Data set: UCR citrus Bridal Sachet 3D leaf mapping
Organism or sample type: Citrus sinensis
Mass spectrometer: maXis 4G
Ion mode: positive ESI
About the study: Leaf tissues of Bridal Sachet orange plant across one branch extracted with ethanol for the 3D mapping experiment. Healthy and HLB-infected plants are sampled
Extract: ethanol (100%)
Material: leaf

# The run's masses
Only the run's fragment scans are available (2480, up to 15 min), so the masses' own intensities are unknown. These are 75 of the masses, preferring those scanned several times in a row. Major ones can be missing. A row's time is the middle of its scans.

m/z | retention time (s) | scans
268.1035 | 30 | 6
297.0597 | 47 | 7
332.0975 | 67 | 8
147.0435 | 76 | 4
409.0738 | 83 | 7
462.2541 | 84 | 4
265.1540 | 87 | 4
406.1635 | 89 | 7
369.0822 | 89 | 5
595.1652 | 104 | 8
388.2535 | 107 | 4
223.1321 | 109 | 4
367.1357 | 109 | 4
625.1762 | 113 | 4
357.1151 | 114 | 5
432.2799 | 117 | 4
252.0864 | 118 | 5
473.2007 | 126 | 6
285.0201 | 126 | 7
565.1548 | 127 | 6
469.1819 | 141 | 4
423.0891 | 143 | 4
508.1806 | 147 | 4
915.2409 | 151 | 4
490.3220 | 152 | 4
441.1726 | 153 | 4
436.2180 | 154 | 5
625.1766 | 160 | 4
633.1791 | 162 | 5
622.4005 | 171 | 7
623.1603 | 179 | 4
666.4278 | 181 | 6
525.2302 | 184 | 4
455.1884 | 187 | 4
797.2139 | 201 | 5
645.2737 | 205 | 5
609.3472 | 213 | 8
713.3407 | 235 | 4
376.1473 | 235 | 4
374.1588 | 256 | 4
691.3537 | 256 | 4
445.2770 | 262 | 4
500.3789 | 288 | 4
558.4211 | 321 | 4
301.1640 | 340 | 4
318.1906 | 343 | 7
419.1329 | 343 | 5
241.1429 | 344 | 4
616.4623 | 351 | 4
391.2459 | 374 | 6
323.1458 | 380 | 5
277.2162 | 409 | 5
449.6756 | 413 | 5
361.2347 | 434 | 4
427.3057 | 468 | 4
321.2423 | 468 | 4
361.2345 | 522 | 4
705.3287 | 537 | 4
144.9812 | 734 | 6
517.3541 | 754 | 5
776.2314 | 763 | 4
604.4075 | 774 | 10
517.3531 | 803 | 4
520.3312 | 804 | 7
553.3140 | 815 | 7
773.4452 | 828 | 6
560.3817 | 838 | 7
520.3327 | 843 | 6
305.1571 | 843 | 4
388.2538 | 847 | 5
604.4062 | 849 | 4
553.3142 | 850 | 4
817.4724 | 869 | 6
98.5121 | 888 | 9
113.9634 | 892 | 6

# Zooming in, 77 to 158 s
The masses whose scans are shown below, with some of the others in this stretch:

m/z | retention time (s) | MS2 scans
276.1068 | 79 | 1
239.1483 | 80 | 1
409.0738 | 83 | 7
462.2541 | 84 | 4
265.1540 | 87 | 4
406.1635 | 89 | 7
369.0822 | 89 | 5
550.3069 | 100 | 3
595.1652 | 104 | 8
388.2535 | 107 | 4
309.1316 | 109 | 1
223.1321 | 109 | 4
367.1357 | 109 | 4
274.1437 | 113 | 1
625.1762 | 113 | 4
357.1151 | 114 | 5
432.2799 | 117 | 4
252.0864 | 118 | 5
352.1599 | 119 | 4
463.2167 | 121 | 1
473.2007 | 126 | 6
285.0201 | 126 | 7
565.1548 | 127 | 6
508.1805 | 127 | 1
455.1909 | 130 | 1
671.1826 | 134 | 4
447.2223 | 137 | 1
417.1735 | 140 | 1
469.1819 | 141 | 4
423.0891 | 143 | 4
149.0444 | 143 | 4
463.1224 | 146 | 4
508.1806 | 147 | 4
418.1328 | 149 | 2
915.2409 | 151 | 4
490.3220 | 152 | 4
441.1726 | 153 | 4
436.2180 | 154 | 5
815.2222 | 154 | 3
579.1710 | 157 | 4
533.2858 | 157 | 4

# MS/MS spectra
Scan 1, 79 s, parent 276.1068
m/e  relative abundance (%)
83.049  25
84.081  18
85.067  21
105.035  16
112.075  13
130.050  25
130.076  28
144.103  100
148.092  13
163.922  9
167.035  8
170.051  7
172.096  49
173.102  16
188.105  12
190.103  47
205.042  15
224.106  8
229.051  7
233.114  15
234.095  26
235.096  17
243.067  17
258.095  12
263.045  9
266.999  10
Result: Best ion formula, uncertain: C11H18NO7+. A better scan would help confirm this.

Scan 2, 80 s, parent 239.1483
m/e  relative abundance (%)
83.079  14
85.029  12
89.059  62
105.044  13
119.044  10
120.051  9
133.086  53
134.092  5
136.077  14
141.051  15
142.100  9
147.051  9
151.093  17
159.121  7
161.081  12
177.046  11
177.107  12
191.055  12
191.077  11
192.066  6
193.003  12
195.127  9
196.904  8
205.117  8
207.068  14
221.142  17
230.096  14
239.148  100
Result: [M+H]+ of C10H22O6; a weak lead is pentaethylene glycol, OCCOCCOCCOCCOCCO or something close to it.

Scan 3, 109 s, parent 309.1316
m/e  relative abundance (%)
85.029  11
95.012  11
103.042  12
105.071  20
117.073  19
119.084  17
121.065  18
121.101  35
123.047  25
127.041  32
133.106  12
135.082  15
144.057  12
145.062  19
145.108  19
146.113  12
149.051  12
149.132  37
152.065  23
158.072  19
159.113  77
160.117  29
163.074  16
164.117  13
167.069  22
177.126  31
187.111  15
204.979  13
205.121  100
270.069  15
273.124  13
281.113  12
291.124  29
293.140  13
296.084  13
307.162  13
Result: Best ion formula, uncertain: C16H21O6+. A better scan would help confirm this.

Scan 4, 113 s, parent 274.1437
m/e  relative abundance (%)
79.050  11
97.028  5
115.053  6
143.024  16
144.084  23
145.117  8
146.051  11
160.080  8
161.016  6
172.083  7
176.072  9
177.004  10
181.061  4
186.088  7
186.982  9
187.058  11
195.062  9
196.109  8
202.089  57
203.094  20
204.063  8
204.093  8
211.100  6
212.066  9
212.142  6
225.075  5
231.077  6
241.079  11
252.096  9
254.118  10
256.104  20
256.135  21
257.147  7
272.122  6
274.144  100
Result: Best ion formula, uncertain: C16H20NO3+.

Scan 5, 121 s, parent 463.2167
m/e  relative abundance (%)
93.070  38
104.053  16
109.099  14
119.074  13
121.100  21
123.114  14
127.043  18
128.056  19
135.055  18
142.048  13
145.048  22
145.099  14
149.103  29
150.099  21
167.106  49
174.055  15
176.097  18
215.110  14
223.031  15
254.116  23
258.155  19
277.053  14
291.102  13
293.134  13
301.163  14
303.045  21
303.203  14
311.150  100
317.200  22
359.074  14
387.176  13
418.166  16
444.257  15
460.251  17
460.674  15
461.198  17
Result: Best ion formula, uncertain: C21H35O11+. A better scan would help confirm this. Some main peaks are unassigned, so the spectrum may be mixed.

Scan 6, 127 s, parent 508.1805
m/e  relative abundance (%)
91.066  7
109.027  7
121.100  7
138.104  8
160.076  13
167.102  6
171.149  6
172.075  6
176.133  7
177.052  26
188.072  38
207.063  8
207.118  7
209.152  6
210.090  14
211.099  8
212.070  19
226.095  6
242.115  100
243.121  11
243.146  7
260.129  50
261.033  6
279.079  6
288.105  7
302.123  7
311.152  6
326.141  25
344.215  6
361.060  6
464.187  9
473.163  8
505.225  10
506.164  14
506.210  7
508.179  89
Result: C24H30NO11+; most likely C24H29NO11 as [M+H]+. No structure assigned. A better scan would help confirm this. (p = 0.86).
Peak formulas, by exact mass: 109.027 C6H5O2+; 121.100 C9H13+; 160.076 C10H10NO+; 172.075 C11H10NO+; 207.063 C11H11O4+; 209.152 C13H21O2+; 210.090 C14H12NO+; 212.070 C13H10NO2+; 242.115 C15H16NO2+; 243.121 C12H19O5+; 260.129 C15H18NO3+; 279.079 C21H11O+; 288.105 C12H18NO7+; 302.123 C13H20NO7+; 326.141 C12H24NO9+; 464.187 C23H30NO9+; 508.179 C24H30NO11+ precursor

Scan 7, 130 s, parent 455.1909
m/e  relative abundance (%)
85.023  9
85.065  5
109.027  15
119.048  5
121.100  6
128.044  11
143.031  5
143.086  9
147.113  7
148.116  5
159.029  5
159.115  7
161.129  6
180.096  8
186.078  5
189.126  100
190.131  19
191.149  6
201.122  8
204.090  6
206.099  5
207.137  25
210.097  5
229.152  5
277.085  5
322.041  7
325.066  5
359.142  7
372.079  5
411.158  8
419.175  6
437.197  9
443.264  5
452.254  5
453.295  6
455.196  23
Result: Ion formula C22H31O10+; adduct and structure open. A better scan would help confirm this. (p = 0.97).
Peak formulas, by exact mass: 85.065 C5H9O+; 109.027 C6H5O2+; 119.048 C8H7O+; 121.100 C9H13+; 143.086 C11H11+; 159.029 C6H7O5+; 159.115 C12H15+; 189.126 C13H17O+; 207.137 C13H19O2+

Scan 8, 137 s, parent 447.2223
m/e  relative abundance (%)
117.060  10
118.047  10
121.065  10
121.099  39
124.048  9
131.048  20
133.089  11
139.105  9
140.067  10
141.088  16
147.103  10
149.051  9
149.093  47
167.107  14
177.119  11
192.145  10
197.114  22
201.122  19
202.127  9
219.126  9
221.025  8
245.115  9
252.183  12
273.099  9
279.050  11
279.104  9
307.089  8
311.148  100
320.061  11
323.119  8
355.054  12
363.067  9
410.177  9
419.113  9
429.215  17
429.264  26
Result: Ranked ion formulas (unconfirmed): C22H31N4O6+, score 0.11.

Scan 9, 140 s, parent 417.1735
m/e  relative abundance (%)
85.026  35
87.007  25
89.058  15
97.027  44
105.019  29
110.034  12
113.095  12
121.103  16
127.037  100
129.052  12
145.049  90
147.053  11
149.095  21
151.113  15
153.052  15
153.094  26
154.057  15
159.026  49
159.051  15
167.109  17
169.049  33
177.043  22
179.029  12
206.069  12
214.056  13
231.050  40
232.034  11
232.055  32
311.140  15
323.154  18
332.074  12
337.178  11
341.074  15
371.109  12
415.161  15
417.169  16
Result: By mass alone: 151.113 C10H15O+, 89.058 C4H9O2+, 87.007 C3H3O3+.

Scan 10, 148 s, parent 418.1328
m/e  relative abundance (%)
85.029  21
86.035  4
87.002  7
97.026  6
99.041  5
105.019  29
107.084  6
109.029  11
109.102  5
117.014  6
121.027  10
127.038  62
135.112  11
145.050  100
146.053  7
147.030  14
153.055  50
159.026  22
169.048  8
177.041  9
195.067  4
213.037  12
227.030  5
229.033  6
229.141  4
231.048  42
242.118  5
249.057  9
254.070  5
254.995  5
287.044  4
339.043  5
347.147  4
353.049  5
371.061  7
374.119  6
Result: C17H24NO11+; most likely C17H20O11 as [M+NH4]+. No structure assigned. (p = 0.97). Class: Organooxygen compounds.
Peak formulas, by exact mass: 85.029 C4H5O2+; 105.019 C3H5O4+; 107.084 C8H11+; 109.029 C6H5O2+; 109.102 C8H13+; 121.027 C7H5O2+; 127.038 C6H7O3+; 145.050 C6H9O4+; 153.055 C8H9O3+; 169.048 C8H9O4+; 213.037 C9H9O6+; 229.033 C9H9O7+; 231.048 C9H11O7+; 242.118 C15H16NO2+; 254.995 C6H7O11+
Structure candidates for C17H20O11 [M+NH4]+, most likely first: 0.11 COC(=O)c1ccccc1OC1OC(COC(=O)CC(=O)O)C(O)C(O)C1O (in silico); 0.89 none of these

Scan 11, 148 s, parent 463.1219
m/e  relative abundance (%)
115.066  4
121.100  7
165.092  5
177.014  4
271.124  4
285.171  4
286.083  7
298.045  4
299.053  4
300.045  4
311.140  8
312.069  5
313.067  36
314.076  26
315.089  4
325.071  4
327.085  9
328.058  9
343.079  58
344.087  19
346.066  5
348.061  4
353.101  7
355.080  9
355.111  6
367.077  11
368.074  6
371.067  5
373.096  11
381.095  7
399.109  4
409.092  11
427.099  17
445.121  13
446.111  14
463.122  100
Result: Ion formula C22H23O11+; adduct and structure open. (p = 0.98).
Peak formulas, by exact mass: 121.100 C9H13+; 165.092 C10H13O2+; 299.053 C16H11O6+; 313.067 C17H13O6+; 325.071 C18H13O6+; 327.085 C18H15O6+; 343.079 C18H15O7+; 353.101 C20H17O6+; 355.080 C19H15O7+; 367.077 C20H15O7+; 381.095 C21H17O7+; 399.109 C21H19O8+; 409.092 C22H17O8+; 427.099 C22H19O9+; 463.122 C22H23O11+ precursor

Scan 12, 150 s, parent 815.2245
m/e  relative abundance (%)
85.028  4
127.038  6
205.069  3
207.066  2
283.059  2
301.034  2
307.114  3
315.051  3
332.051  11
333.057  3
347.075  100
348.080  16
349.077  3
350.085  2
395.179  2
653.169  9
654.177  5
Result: C35H43O22+; most likely C35H42O22 as [M+H]+. No structure assigned. (p = 0.92).
Peak formulas, by exact mass: 127.038 C6H7O3+; 347.075 C17H15O8+; 653.169 C29H33O17+
Structure candidates for C35H42O22 [M+H]+, most likely first: 0.16 COc1cc(-c2oc3c(OC)c(O)cc(O)c3c(=O)c2OC2OC(COC(=O)CC(C)(O)CC(=O)OC3OC(CO)C(O)C(O)C3O)C(O)C(O)C2O)ccc1O; 0.84 none of these

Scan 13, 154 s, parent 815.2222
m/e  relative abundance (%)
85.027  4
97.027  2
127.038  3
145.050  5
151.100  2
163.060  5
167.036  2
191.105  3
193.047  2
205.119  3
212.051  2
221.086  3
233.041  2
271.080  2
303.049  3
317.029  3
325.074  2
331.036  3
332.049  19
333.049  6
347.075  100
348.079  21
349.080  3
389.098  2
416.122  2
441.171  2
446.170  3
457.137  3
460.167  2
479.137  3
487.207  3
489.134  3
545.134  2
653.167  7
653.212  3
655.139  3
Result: C35H43O22+; most likely C35H42O22 as [M+H]+. No structure assigned. (p = 0.92).
Peak formulas, by exact mass: 85.027 C4H5O2+; 145.050 C6H9O4+; 163.060 C6H11O5+; 347.075 C17H15O8+; 653.167 C29H33O17+
Structure candidates for C35H42O22 [M+H]+, most likely first: 0.16 COc1cc(-c2oc3c(OC)c(O)cc(O)c3c(=O)c2OC2OC(COC(=O)CC(C)(O)CC(=O)OC3OC(CO)C(O)C(O)C3O)C(O)C(O)C2O)ccc1O; 0.84 none of these

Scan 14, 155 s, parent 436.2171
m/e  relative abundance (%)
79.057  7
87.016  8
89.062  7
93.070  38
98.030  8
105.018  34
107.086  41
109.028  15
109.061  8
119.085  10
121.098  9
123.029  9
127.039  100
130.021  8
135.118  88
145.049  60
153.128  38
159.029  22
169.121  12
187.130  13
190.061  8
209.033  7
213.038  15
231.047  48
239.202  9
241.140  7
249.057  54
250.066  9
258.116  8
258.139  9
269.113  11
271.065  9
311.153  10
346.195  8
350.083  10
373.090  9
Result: C19H34NO10+; most likely C19H30O10 as [M+NH4]+. No structure assigned. (p = 0.94).
Peak formulas, by exact mass: 93.070 C7H9+; 105.018 C3H5O4+; 107.086 C8H11+; 109.028 C6H5O2+; 119.085 C9H11+; 123.029 C3H7O5+; 127.039 C6H7O3+; 135.118 C10H15+; 145.049 C6H9O4+; 153.128 C10H17O+; 159.029 C6H7O5+; 169.121 C10H17O2+; 213.038 C9H9O6+; 241.140 C13H21O4+; 249.057 C9H13O8+; 258.116 C8H20NO8+; 271.065 C8H15O10+
Structure candidates for C19H30O10 [M+NH4]+, most likely first: 0.13 CC(C)C1=CC(OC2OC(COC(=O)CC(=O)O)C(O)C(O)C2O)C(C)(O)CC1; 0.03 CC(C)C1=C(OC2OC(COC(=O)CC(=O)O)C(O)C(O)C2O)CC(C)(O)CC1; 0.84 none of these

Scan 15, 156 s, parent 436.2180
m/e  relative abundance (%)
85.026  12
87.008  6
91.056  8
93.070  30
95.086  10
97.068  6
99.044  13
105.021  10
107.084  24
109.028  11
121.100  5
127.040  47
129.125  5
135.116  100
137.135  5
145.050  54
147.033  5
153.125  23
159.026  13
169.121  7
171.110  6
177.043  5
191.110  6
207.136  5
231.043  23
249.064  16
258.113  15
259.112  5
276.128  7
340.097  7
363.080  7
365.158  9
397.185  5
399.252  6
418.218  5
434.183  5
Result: C19H34NO10+; most likely C19H30O10 as [M+NH4]+. No structure assigned. (p = 0.95).
Peak formulas, by exact mass: 87.008 C3H3O3+; 93.070 C7H9+; 95.086 C7H11+; 99.044 C5H7O2+; 107.084 C8H11+; 109.028 C6H5O2+; 121.100 C9H13+; 127.040 C6H7O3+; 129.125 C8H17O+; 135.116 C10H15+; 145.050 C6H9O4+; 169.121 C10H17O2+; 207.136 C13H19O2+; 365.158 C19H25O7+
Structure candidates for C19H30O10 [M+NH4]+, most likely first: 0.13 CC(C)C1=CC(OC2OC(COC(=O)CC(=O)O)C(O)C(O)C2O)C(C)(O)CC1; 0.03 CC(C)C1=C(OC2OC(COC(=O)CC(=O)O)C(O)C(O)C2O)CC(C)(O)CC1; 0.84 none of these

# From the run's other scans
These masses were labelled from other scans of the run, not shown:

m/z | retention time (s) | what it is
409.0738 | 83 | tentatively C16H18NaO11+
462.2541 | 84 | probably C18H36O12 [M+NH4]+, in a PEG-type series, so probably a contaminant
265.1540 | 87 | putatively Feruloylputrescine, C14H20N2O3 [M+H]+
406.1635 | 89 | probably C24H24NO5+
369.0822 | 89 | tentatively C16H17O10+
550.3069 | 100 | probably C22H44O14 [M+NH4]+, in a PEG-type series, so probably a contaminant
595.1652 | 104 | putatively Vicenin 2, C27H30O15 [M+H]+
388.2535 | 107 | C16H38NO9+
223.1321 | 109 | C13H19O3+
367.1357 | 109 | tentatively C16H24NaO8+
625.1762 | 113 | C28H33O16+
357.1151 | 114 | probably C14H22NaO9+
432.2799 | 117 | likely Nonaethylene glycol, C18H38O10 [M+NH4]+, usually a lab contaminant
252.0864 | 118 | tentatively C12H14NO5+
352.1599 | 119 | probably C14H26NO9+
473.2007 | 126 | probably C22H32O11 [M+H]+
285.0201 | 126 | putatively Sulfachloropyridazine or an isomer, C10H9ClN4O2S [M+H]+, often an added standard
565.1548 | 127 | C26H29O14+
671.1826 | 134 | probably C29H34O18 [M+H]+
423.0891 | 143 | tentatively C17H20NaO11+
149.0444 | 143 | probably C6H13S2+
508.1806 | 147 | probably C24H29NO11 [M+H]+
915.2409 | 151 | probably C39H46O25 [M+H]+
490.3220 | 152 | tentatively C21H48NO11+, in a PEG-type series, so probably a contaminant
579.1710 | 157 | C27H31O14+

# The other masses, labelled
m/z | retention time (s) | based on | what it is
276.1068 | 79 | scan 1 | tentatively C11H18NO7+
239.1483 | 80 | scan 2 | tentatively pentaethylene glycol or an isomer, C10H22O6 [M+H]+, usually a lab contaminant
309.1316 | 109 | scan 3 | tentatively C16H21O6+
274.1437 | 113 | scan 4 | tentatively C16H20NO3+
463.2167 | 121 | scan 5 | tentatively C21H35O11+ (the spectrum may be mixed)
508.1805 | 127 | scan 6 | probably C24H29NO11 [M+H]+
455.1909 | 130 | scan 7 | probably C22H31O10+
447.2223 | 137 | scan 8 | unknown
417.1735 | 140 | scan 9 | unknown
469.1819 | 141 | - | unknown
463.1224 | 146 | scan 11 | C22H23O11+
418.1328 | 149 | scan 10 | probably C17H20O11 [M+NH4]+
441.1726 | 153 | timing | probably [M+Na]+ of the molecule that gives 436.2180 (C19H30O10)
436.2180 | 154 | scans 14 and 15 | probably C19H30O10 [M+NH4]+
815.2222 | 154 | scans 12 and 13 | probably C35H42O22 [M+H]+
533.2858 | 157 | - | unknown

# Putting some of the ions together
- At 154 s, 2 masses probably come from one molecule, C19H30O10: 436.2180 [M+NH4]+ and 441.1726 [M+Na]+.